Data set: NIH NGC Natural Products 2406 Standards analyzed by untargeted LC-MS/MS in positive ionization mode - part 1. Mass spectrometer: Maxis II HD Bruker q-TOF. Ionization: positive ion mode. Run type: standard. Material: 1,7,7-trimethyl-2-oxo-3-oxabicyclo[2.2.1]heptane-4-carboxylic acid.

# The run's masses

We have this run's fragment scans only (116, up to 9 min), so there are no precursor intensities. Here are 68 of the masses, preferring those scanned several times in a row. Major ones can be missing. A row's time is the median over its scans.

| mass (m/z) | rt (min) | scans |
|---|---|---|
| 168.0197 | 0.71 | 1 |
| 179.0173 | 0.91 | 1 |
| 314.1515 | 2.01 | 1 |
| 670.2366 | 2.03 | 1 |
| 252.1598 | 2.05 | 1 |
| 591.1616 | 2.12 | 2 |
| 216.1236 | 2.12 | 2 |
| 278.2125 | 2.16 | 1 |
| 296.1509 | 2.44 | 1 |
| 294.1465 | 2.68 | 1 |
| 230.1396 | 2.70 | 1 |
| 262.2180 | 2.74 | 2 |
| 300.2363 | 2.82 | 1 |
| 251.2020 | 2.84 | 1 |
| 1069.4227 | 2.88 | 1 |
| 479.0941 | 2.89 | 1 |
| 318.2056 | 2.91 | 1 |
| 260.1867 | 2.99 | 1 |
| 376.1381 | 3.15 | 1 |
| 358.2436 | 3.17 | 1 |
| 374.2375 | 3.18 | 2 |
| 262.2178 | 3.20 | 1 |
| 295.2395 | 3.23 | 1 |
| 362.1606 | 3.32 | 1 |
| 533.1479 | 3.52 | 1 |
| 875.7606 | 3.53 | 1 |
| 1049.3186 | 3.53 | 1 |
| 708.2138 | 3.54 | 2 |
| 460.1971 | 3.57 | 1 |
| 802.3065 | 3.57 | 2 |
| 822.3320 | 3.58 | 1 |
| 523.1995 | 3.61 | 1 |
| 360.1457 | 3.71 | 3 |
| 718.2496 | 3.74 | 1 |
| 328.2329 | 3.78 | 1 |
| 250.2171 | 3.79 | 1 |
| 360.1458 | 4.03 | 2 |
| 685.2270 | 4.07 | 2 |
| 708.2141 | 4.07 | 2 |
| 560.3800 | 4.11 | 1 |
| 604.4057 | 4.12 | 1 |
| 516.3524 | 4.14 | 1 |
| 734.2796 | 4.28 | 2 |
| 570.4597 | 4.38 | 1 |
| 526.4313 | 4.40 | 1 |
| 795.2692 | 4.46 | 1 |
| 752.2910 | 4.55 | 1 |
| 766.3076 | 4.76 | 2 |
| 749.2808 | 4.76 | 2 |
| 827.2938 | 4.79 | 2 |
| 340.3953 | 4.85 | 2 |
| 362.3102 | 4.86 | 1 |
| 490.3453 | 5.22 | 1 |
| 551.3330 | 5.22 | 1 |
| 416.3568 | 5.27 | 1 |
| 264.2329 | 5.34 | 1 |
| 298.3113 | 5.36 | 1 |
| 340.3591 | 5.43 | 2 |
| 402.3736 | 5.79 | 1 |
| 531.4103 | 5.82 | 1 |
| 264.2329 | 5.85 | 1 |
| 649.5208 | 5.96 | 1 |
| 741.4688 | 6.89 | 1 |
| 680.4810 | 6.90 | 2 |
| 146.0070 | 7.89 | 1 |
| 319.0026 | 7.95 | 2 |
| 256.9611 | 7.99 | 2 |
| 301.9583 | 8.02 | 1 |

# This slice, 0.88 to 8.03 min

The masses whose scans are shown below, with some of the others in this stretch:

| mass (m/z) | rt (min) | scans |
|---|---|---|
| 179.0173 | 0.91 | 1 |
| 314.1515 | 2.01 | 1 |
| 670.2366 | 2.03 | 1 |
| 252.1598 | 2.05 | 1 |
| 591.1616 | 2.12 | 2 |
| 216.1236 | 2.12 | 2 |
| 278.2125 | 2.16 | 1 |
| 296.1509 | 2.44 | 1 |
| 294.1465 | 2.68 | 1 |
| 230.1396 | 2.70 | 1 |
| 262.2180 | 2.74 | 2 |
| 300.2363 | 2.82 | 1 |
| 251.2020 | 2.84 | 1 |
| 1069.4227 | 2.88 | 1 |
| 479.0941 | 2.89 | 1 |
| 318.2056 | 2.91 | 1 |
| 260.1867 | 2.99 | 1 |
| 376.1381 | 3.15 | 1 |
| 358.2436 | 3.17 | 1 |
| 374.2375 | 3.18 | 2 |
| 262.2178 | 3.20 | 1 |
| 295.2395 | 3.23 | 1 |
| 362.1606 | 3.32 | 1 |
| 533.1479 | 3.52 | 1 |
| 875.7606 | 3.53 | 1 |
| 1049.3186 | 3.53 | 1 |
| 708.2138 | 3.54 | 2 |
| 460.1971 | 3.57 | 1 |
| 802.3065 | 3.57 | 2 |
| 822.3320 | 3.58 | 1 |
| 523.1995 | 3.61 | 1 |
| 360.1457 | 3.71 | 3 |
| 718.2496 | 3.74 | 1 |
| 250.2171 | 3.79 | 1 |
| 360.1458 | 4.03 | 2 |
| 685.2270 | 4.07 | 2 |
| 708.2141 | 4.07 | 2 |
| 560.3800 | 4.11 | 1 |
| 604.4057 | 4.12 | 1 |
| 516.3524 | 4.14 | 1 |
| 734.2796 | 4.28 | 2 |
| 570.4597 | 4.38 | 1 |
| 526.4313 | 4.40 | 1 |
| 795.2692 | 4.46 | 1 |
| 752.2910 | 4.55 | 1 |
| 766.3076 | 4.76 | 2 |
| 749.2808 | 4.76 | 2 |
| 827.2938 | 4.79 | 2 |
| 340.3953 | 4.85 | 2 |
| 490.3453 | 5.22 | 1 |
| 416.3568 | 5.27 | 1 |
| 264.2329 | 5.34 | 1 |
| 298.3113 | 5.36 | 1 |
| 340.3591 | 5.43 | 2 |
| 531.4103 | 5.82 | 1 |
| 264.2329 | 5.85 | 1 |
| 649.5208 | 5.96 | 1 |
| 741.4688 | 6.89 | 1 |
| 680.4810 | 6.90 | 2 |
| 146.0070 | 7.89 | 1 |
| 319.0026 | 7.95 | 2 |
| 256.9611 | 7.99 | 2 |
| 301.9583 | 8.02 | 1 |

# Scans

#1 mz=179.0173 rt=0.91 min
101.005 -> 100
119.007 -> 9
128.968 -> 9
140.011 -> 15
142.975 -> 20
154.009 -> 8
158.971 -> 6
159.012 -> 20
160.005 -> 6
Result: Best ion formula, uncertain: C4H12NaO2S2+. This scan alone may not settle the call.
Peaks: 101.005: C2H6NaOS+ (loss of C2H6OS)

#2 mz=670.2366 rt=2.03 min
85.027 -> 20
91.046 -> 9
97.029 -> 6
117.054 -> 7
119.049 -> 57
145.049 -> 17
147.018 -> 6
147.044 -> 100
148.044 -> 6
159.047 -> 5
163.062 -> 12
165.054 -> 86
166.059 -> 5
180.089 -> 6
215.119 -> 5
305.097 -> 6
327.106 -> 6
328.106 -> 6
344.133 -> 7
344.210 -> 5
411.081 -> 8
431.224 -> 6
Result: Best ion formula, uncertain: C30H40NO16+.
Peaks: 85.027: C4H5O2+; 97.029: C5H5O2+; 117.054: C5H9O3+; 119.049: C8H7O+; 145.049: C6H9O4+; 147.044: C9H7O2+; 163.062: C6H11O5+; 165.054: C9H9O3+; 305.097: C23H13O+; 327.106: C15H19O8+; 328.106: C14H18NO8+; 344.133: C15H22NO8+; 344.210: C17H30NO6+

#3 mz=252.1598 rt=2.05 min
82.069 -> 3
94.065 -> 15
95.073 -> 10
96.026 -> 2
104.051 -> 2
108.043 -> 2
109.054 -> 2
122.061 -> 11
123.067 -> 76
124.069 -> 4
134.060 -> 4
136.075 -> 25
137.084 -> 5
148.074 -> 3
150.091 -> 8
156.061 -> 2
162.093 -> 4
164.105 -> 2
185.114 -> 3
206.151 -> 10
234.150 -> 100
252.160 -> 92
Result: Likely formula C14H21NO3 ([M+H]+, ion C14H22NO3+).
Peaks: 94.065: C6H8N+; 122.061: C7H8NO+; 134.060: C8H8NO+; 136.075: C8H10NO+; 150.091: C9H12NO+; 162.093: C10H12NO+ (loss of C4H10O2); 234.150: C14H20NO2+ (loss of H2O); 252.160: C14H22NO3+ precursor

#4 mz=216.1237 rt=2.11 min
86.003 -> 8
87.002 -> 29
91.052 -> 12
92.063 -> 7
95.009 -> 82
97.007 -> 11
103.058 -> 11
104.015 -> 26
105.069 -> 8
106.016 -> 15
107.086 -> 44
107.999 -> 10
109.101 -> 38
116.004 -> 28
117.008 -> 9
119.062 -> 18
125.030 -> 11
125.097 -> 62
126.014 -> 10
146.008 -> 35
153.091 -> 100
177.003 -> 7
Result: Best ion formula, uncertain: C10H18NO4+.
Peaks: 105.069: C8H9+; 107.086: C8H11+; 109.101: C8H13+; 125.097: C8H13O+ (loss of C2H5NO3); 153.091: C9H13O2+ (loss of CH5NO2)
Possible structures for C10H14O4 [M+NH4]+ (probability): Camphanic acid, CC12CCC(C(=O)O)(OC1=O)C2(C)C, p=0.15; CC1CC2(C)CC(C(=O)O2)C1C(=O)O, p=0.05; not listed, p=0.80

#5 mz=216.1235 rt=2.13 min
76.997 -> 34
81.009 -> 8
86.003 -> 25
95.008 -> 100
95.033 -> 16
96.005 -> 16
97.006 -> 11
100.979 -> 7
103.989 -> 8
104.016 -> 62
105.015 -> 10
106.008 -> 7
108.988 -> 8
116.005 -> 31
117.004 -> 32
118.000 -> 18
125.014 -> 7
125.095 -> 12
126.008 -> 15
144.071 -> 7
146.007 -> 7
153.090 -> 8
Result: Best ion formula, uncertain: C10H18NO4+. This scan alone may not settle the call. Much of the strong signal is not assigned to this ion.

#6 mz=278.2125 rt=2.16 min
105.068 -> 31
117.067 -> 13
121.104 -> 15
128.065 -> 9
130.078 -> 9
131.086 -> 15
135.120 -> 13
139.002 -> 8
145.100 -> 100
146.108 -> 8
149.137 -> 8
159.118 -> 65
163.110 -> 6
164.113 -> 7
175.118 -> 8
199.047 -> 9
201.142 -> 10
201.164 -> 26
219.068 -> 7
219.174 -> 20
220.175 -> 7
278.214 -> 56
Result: Ion formula C17H28NO2+; adduct and structure open.
Peaks: 105.068: C8H9+; 131.086: C10H11+; 145.100: C11H13+; 159.118: C12H15+; 163.110: C11H15O+; 201.164: C15H21+ (loss of C2H7NO2); 219.174: C15H23O+ (loss of C2H5NO); 278.214: C17H28NO2+ precursor

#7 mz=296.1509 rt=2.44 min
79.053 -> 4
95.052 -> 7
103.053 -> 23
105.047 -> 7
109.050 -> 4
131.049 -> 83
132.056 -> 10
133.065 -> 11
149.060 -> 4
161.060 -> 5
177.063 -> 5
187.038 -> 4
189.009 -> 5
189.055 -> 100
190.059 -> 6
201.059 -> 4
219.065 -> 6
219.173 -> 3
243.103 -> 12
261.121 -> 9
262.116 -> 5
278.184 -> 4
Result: Likely formula C15H18O5 ([M+NH4]+, ion C15H22NO5+).
Peaks: 103.053: C8H7+; 109.050: C3H9O4+; 131.049: C9H7O+; 133.065: C9H9O+; 161.060: C10H9O2+; 219.065: C12H11O4+; 243.103: C15H15O3+ (loss of 2 H2O + NH3)

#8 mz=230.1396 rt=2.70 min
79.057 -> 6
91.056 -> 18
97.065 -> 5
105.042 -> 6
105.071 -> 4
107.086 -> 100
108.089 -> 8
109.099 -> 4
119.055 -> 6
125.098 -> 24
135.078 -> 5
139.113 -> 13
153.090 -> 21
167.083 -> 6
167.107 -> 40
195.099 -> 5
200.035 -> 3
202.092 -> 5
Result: Best ion formula, uncertain: C11H20NO4+.
Peaks: 91.056: C7H7+; 97.065: C6H9O+; 105.071: C8H9+; 107.086: C8H11+; 125.098: C8H13O+; 139.113: C9H15O+ (loss of C2H5NO3); 153.090: C9H13O2+ (loss of C2H7NO2); 167.107: C10H15O2+ (loss of CH5NO2)

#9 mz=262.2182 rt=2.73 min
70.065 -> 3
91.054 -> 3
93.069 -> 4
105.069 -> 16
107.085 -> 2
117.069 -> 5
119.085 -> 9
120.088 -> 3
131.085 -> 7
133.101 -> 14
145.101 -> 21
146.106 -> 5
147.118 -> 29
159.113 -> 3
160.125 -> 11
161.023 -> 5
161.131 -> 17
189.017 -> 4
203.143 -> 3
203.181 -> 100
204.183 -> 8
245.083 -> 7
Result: Best ion formula, uncertain: C17H28NO+.
Peaks: 105.069: C8H9+; 117.069: C9H9+; 119.085: C9H11+; 131.085: C10H11+; 133.101: C10H13+; 145.101: C11H13+; 147.118: C11H15+; 161.131: C12H17+; 203.181: C15H23+ (loss of C2H5NO)

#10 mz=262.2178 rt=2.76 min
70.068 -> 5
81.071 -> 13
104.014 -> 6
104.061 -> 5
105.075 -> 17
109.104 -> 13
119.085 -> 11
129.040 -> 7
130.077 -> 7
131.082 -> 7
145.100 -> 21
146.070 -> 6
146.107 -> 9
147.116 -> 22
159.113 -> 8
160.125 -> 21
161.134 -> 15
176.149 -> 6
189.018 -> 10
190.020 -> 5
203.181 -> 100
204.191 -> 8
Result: Best ion formula, uncertain: C17H28NO+.
Peaks: 81.071: C6H9+; 119.085: C9H11+; 145.100: C11H13+; 147.116: C11H15+; 161.134: C12H17+; 203.181: C15H23+ (loss of C2H5NO)

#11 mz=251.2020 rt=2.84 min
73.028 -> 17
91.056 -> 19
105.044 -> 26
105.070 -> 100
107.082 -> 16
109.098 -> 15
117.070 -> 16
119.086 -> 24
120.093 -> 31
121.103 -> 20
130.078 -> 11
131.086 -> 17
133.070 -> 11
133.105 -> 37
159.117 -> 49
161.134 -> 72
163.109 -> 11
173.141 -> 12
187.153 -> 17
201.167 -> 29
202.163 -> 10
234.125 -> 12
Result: Best ion formula, uncertain: C16H27O2+.
Peaks: 73.028: C3H5O2+; 91.056: C7H7+; 105.070: C8H9+; 117.070: C9H9+; 119.086: C9H11+; 131.086: C10H11+; 161.134: C12H17+ (loss of C4H10O2)

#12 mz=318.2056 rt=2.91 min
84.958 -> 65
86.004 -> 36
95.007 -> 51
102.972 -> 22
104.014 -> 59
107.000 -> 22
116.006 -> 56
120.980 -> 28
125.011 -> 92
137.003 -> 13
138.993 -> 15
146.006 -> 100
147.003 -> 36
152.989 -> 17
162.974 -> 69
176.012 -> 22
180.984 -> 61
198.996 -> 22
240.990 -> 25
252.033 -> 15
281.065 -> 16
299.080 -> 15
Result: Best ion formula, uncertain: C17H29NNaO3+. This ion alone may not settle the call. Much of the strong signal is not assigned to this ion.

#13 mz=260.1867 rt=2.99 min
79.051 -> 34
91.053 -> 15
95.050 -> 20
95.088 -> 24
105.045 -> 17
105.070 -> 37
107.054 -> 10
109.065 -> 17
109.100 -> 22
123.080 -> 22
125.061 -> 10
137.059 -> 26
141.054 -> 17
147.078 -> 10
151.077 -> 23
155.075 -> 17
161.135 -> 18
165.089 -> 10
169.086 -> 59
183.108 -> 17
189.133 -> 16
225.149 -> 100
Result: Best ion formula, uncertain: C13H26NO4+.
Peaks: 91.053: C7H7+; 95.050: C6H7O+; 105.070: C8H9+; 109.065: C7H9O+; 109.100: C8H13+; 123.080: C8H11O+; 125.061: C7H9O2+; 137.059: C8H9O2+; 141.054: C7H9O3+; 165.089: C10H13O2+; 225.149: C13H21O3+ (loss of H2O + NH3)

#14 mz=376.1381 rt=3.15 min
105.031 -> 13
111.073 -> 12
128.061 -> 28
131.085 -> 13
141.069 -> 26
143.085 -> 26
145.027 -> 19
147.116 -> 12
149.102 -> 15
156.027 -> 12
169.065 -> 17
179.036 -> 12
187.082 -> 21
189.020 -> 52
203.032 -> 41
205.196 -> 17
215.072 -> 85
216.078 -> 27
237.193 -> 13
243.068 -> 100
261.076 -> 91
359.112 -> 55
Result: Ion formula C19H22NO7+; adduct and structure open.
Peaks: 131.085: C10H11+; 141.069: C11H9+; 143.085: C11H11+; 145.027: C9H5O2+; 147.116: C11H15+; 169.065: C12H9O+; 179.036: C9H7O4+; 203.032: C11H7O4+; 215.072: C13H11O3+; 261.076: C14H13O5+; 359.112: C19H19O7+ (loss of NH3)

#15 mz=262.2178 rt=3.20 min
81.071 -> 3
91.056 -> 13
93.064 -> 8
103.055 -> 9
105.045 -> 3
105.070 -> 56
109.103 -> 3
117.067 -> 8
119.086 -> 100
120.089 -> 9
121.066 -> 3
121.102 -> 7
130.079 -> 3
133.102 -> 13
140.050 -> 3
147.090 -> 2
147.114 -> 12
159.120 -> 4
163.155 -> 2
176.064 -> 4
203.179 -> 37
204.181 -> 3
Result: Ion formula C17H28NO+; adduct and structure open.
Peaks: 91.056: C7H7+; 103.055: C8H7+; 105.070: C8H9+; 119.086: C9H11+; 121.102: C9H13+; 133.102: C10H13+; 203.179: C15H23+ (loss of C2H5NO)

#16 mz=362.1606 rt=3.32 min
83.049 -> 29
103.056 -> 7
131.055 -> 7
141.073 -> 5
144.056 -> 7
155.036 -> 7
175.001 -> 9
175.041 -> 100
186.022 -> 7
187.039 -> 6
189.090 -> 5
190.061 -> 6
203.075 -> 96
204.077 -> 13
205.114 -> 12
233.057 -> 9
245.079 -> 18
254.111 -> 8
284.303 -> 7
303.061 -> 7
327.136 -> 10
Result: Ion formula C19H24NO6+; adduct and structure open.
Peaks: 83.049: C5H7O+; 103.056: C8H7+; 187.039: C11H7O3+; 189.090: C12H13O2+; 233.057: C16H9O2+; 245.079: C14H13O4+

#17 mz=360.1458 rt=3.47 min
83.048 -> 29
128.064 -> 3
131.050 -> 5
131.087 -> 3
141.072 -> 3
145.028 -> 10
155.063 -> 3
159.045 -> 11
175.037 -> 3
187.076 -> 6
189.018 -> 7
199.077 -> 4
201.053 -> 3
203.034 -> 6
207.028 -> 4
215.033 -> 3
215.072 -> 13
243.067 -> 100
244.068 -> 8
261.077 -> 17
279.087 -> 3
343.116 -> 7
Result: Ion formula C19H22NO6+; adduct and structure open.
Peaks: 83.048: C5H7O+; 131.050: C9H7O+; 145.028: C9H5O2+; 159.045: C10H7O2+; 187.076: C12H11O2+; 203.034: C11H7O4+; 215.072: C13H11O3+; 261.077: C14H13O5+ (loss of C5H9NO); 343.116: C19H19O6+ (loss of NH3)

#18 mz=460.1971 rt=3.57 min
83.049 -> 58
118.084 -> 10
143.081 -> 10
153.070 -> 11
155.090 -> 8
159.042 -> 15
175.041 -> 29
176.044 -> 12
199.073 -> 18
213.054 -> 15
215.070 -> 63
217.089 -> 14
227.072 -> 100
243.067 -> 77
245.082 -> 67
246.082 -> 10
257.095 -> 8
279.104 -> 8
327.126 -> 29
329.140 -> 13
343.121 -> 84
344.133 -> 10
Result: Ion formula C24H30NO8+; adduct and structure open.
Peaks: 83.049: C5H7O+; 153.070: C12H9+; 175.041: C10H7O3+; 199.073: C13H11O2+; 213.054: C13H9O3+; 215.070: C13H11O3+; 227.072: C14H11O3+; 243.067: C14H11O4+; 245.082: C14H13O4+; 329.140: C19H21O5+; 344.133: C15H22NO8+

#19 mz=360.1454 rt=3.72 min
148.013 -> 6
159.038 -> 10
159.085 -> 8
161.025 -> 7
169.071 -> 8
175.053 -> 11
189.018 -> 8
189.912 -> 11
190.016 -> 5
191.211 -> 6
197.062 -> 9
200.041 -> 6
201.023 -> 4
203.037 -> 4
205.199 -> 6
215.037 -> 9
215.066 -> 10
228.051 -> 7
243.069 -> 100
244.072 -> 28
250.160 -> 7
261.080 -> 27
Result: Best ion formula, uncertain: C19H22NO6+.
Peaks: 161.025: C9H5O3+; 169.071: C5H13O6+; 197.062: C13H9O2+; 228.051: C9H10NO6+

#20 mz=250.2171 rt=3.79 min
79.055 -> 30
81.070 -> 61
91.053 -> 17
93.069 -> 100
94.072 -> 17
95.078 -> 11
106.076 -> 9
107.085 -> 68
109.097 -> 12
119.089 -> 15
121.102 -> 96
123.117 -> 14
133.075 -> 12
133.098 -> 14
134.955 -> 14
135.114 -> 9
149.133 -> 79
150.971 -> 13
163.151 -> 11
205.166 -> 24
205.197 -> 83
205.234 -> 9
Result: Ion formula C16H28NO+; adduct and structure open.
Peaks: 79.055: C6H7+; 81.070: C6H9+; 91.053: C7H7+; 93.069: C7H9+; 107.085: C8H11+; 121.102: C9H13+; 123.117: C9H15+; 149.133: C11H17+; 205.197: C15H25+ (loss of CH3NO)

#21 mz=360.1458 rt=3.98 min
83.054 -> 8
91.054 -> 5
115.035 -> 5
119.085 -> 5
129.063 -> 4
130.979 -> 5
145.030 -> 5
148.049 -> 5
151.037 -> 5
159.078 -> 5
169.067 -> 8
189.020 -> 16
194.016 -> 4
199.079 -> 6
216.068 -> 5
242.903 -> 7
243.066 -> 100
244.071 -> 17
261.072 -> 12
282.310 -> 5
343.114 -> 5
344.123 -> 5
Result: [M+NH4]+ of C19H18O6, probably CC=C(C)C(=O)OC1C(=O)c2c(ccc3ccc(=O)oc23)OC1(C)C.
Peaks: 91.054: C7H7+; 119.085: C9H11+; 145.030: C9H5O2+; 243.066: C14H11O4+ (piece *C1C(=O)c2c(ccc3ccc(=O)oc23)OC1(C)C); 343.114: C19H19O6+ (loss of NH3)
Possible structures for C19H18O6 [M+NH4]+ (probability): CC=C(C)C(=O)OC1C(=O)c2c(ccc3ccc(=O)oc23)OC1(C)C, p=0.83; not listed, p=0.17

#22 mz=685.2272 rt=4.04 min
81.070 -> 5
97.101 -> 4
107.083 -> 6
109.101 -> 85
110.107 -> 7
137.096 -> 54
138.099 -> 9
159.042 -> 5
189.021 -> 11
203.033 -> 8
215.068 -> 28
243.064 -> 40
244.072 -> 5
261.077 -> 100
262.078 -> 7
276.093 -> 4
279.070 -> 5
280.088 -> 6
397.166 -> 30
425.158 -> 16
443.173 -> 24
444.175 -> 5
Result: Tentatively CC=C(C)C(=O)OC1C(=O)c2c(ccc3ccc(=O)oc23)OC1(C)C (C19H18O6, [2M+H]+). This ion alone may not settle the call.
Peaks: 81.070: C6H9+; 97.101: C7H13+; 109.101: C8H13+; 137.096: C9H13O+; 203.033: C11H7O4+; 215.068: C13H11O3+; 243.064: C14H11O4+; 261.077: C14H13O5+; 279.070: C10H15O9+; 443.173: C24H27O8+

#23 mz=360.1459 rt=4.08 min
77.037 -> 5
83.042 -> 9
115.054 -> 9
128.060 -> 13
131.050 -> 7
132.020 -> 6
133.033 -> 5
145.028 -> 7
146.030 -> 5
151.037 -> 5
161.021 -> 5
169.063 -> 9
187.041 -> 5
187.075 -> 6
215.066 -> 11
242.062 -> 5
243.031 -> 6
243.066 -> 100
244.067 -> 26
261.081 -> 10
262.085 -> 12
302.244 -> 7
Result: [M+NH4]+ of C19H18O6, probably CC=C(C)C(=O)OC1C(=O)c2c(ccc3ccc(=O)oc23)OC1(C)C.
Peaks: 77.037: C6H5+ phenyl; 115.054: C9H7+; 131.050: C9H7O+; 145.028: C9H5O2+; 151.037: C8H7O3+; 187.075: C12H11O2+; 243.066: C14H11O4+ (piece *C1C(=O)c2c(ccc3ccc(=O)oc23)OC1(C)C); 262.085: C17H12NO2+
Possible structures (probability): CC=C(C)C(=O)OC1C(=O)c2c(ccc3ccc(=O)oc23)OC1(C)C as [M+NH4]+, p=0.82; Cc1oc(-c2ccc3c(c2)OCCO3)cc1C(=O)NC(C(=O)O)C(C)C as [M+H]+, p=0.06; not listed, p=0.12

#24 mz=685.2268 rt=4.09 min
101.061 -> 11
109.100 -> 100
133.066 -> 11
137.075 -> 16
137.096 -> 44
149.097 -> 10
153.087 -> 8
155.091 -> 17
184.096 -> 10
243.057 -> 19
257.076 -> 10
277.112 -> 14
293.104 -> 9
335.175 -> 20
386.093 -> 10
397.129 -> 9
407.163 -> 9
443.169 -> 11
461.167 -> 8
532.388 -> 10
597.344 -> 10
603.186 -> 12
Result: Tentatively CC=C(C)C(=O)OC1C(=O)c2c(ccc3ccc(=O)oc23)OC1(C)C (C19H18O6, [2M+H]+). This ion alone may not settle the call.
Peaks: 101.061: C5H9O2+; 109.100: C8H13+; 133.066: C9H9O+; 137.096: C9H13O+; 149.097: C10H13O+; 293.104: C15H17O6+; 407.163: C28H23O3+; 603.186: C33H31O11+ (loss of C5H6O)

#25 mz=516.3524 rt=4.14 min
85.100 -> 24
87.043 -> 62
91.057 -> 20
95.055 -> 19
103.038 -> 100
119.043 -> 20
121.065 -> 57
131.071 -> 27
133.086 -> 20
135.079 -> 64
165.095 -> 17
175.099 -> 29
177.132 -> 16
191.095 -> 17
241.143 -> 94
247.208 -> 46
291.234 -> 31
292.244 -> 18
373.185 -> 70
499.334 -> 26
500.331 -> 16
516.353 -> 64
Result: Ion formula C27H50NO8+; adduct and structure open.
Peaks: 85.100: C6H13+; 87.043: C4H7O2+; 103.038: C4H7O3+; 121.065: C8H9O+; 131.071: C6H11O3+; 135.079: C9H11O+; 241.143: C13H21O4+; 247.208: C17H27O+; 291.234: C19H31O2+; 373.185: C18H29O8+; 516.353: C27H50NO8+ precursor

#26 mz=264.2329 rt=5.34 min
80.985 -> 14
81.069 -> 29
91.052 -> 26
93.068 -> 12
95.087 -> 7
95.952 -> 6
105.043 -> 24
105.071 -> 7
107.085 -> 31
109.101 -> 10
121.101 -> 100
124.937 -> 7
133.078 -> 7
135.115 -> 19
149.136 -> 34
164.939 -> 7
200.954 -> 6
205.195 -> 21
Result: Ion formula C17H30NO+; adduct and structure open.
Peaks: 81.069: C6H9+; 93.068: C7H9+; 95.087: C7H11+; 105.071: C8H9+; 107.085: C8H11+; 109.101: C8H13+; 121.101: C9H13+; 205.195: C15H25+ (loss of C2H5NO)

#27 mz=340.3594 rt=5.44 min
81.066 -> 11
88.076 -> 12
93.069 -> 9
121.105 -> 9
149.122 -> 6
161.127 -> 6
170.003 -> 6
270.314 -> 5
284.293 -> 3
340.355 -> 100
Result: Best ion formula, uncertain: C22H46NO+. This scan alone may not settle the call.

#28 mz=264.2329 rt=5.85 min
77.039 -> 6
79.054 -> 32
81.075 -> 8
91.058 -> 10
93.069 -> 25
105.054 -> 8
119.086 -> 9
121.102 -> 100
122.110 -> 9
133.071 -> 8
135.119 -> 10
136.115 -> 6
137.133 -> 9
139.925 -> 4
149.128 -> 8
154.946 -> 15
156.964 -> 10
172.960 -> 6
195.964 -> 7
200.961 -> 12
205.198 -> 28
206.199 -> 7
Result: Best ion formula, uncertain: C17H30NO+.
Peaks: 77.039: C6H5+; 79.054: C6H7+; 93.069: C7H9+; 119.086: C9H11+; 121.102: C9H13+; 135.119: C10H15+; 137.133: C10H17+

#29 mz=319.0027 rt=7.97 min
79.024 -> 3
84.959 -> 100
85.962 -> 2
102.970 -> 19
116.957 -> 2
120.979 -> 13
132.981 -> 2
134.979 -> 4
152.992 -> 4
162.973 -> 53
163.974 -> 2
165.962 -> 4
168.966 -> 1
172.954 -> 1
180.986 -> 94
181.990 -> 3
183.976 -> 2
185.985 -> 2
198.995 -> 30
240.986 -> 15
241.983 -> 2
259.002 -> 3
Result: Likely inorganic or metal-containing ion.

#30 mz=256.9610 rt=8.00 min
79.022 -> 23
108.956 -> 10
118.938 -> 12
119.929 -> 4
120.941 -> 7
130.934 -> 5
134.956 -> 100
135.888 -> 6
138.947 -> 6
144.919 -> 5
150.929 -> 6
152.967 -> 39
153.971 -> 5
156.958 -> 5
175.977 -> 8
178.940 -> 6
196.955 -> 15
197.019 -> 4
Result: Likely inorganic or metal-containing ion.

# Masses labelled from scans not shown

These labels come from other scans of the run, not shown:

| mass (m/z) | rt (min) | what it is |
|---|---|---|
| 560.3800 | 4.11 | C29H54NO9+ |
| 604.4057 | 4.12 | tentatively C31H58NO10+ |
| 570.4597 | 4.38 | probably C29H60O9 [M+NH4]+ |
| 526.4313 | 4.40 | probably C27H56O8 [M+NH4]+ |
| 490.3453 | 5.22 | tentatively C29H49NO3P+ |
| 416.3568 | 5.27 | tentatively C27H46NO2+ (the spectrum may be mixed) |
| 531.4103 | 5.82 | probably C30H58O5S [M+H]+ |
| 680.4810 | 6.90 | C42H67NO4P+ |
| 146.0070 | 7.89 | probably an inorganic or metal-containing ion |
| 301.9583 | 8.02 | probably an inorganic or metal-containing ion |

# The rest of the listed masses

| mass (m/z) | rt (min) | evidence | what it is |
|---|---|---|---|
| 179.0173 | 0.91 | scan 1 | tentatively C4H12NaO2S2+ |
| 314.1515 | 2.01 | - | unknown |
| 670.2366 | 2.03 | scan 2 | tentatively C30H40NO16+ |
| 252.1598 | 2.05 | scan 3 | probably C14H21NO3 [M+H]+ |
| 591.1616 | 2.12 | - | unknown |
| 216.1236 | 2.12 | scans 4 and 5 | tentatively C10H18NO4+ |
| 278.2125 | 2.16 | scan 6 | C17H28NO2+ |
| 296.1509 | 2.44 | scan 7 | probably C15H18O5 [M+NH4]+ |
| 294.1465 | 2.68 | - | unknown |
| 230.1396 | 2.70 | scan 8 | tentatively C11H20NO4+ |
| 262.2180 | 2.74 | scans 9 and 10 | tentatively C17H28NO+ |
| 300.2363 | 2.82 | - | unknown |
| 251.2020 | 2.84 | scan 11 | tentatively C16H27O2+ |
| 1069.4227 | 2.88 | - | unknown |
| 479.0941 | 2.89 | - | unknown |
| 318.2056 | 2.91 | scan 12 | tentatively C17H29NNaO3+ (the spectrum may be mixed) |
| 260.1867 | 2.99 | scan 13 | tentatively C13H26NO4+ |
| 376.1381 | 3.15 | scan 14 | C19H22NO7+ |
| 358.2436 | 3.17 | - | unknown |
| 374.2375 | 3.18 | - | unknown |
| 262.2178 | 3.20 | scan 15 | C17H28NO+ |
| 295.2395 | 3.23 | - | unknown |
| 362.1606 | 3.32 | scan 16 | C19H24NO6+ |
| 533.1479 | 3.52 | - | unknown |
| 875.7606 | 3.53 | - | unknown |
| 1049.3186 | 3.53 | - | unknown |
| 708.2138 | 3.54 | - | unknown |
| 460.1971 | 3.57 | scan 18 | C24H30NO8+ |
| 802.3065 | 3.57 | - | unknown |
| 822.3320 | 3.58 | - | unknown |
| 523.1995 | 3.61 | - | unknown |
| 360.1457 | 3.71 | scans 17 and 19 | C19H22NO6+ |
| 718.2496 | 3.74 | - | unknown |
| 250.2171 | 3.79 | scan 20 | C16H28NO+ |
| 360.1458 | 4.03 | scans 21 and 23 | likely CC=C(C)C(=O)OC1C(=O)c2c(ccc3ccc(=O)oc23)OC1(C)C, C19H18O6 [M+NH4]+ |
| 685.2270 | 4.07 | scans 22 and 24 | tentatively CC=C(C)C(=O)OC1C(=O)c2c(ccc3ccc(=O)oc23)OC1(C)C, C19H18O6 [2M+H]+ |
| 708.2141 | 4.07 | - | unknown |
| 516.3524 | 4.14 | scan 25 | C27H50NO8+ |
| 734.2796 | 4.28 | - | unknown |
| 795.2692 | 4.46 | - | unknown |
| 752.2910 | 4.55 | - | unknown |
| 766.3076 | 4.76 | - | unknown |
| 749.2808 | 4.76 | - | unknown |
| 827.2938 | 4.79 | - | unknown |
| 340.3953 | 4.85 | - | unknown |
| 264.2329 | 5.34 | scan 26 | C17H30NO+ |
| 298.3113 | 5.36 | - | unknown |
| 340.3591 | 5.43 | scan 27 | tentatively C22H46NO+ |
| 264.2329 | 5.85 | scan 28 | tentatively C17H30NO+ |
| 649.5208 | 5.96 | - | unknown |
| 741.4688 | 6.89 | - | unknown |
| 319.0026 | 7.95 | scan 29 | probably an inorganic or metal-containing ion |
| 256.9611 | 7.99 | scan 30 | probably an inorganic or metal-containing ion |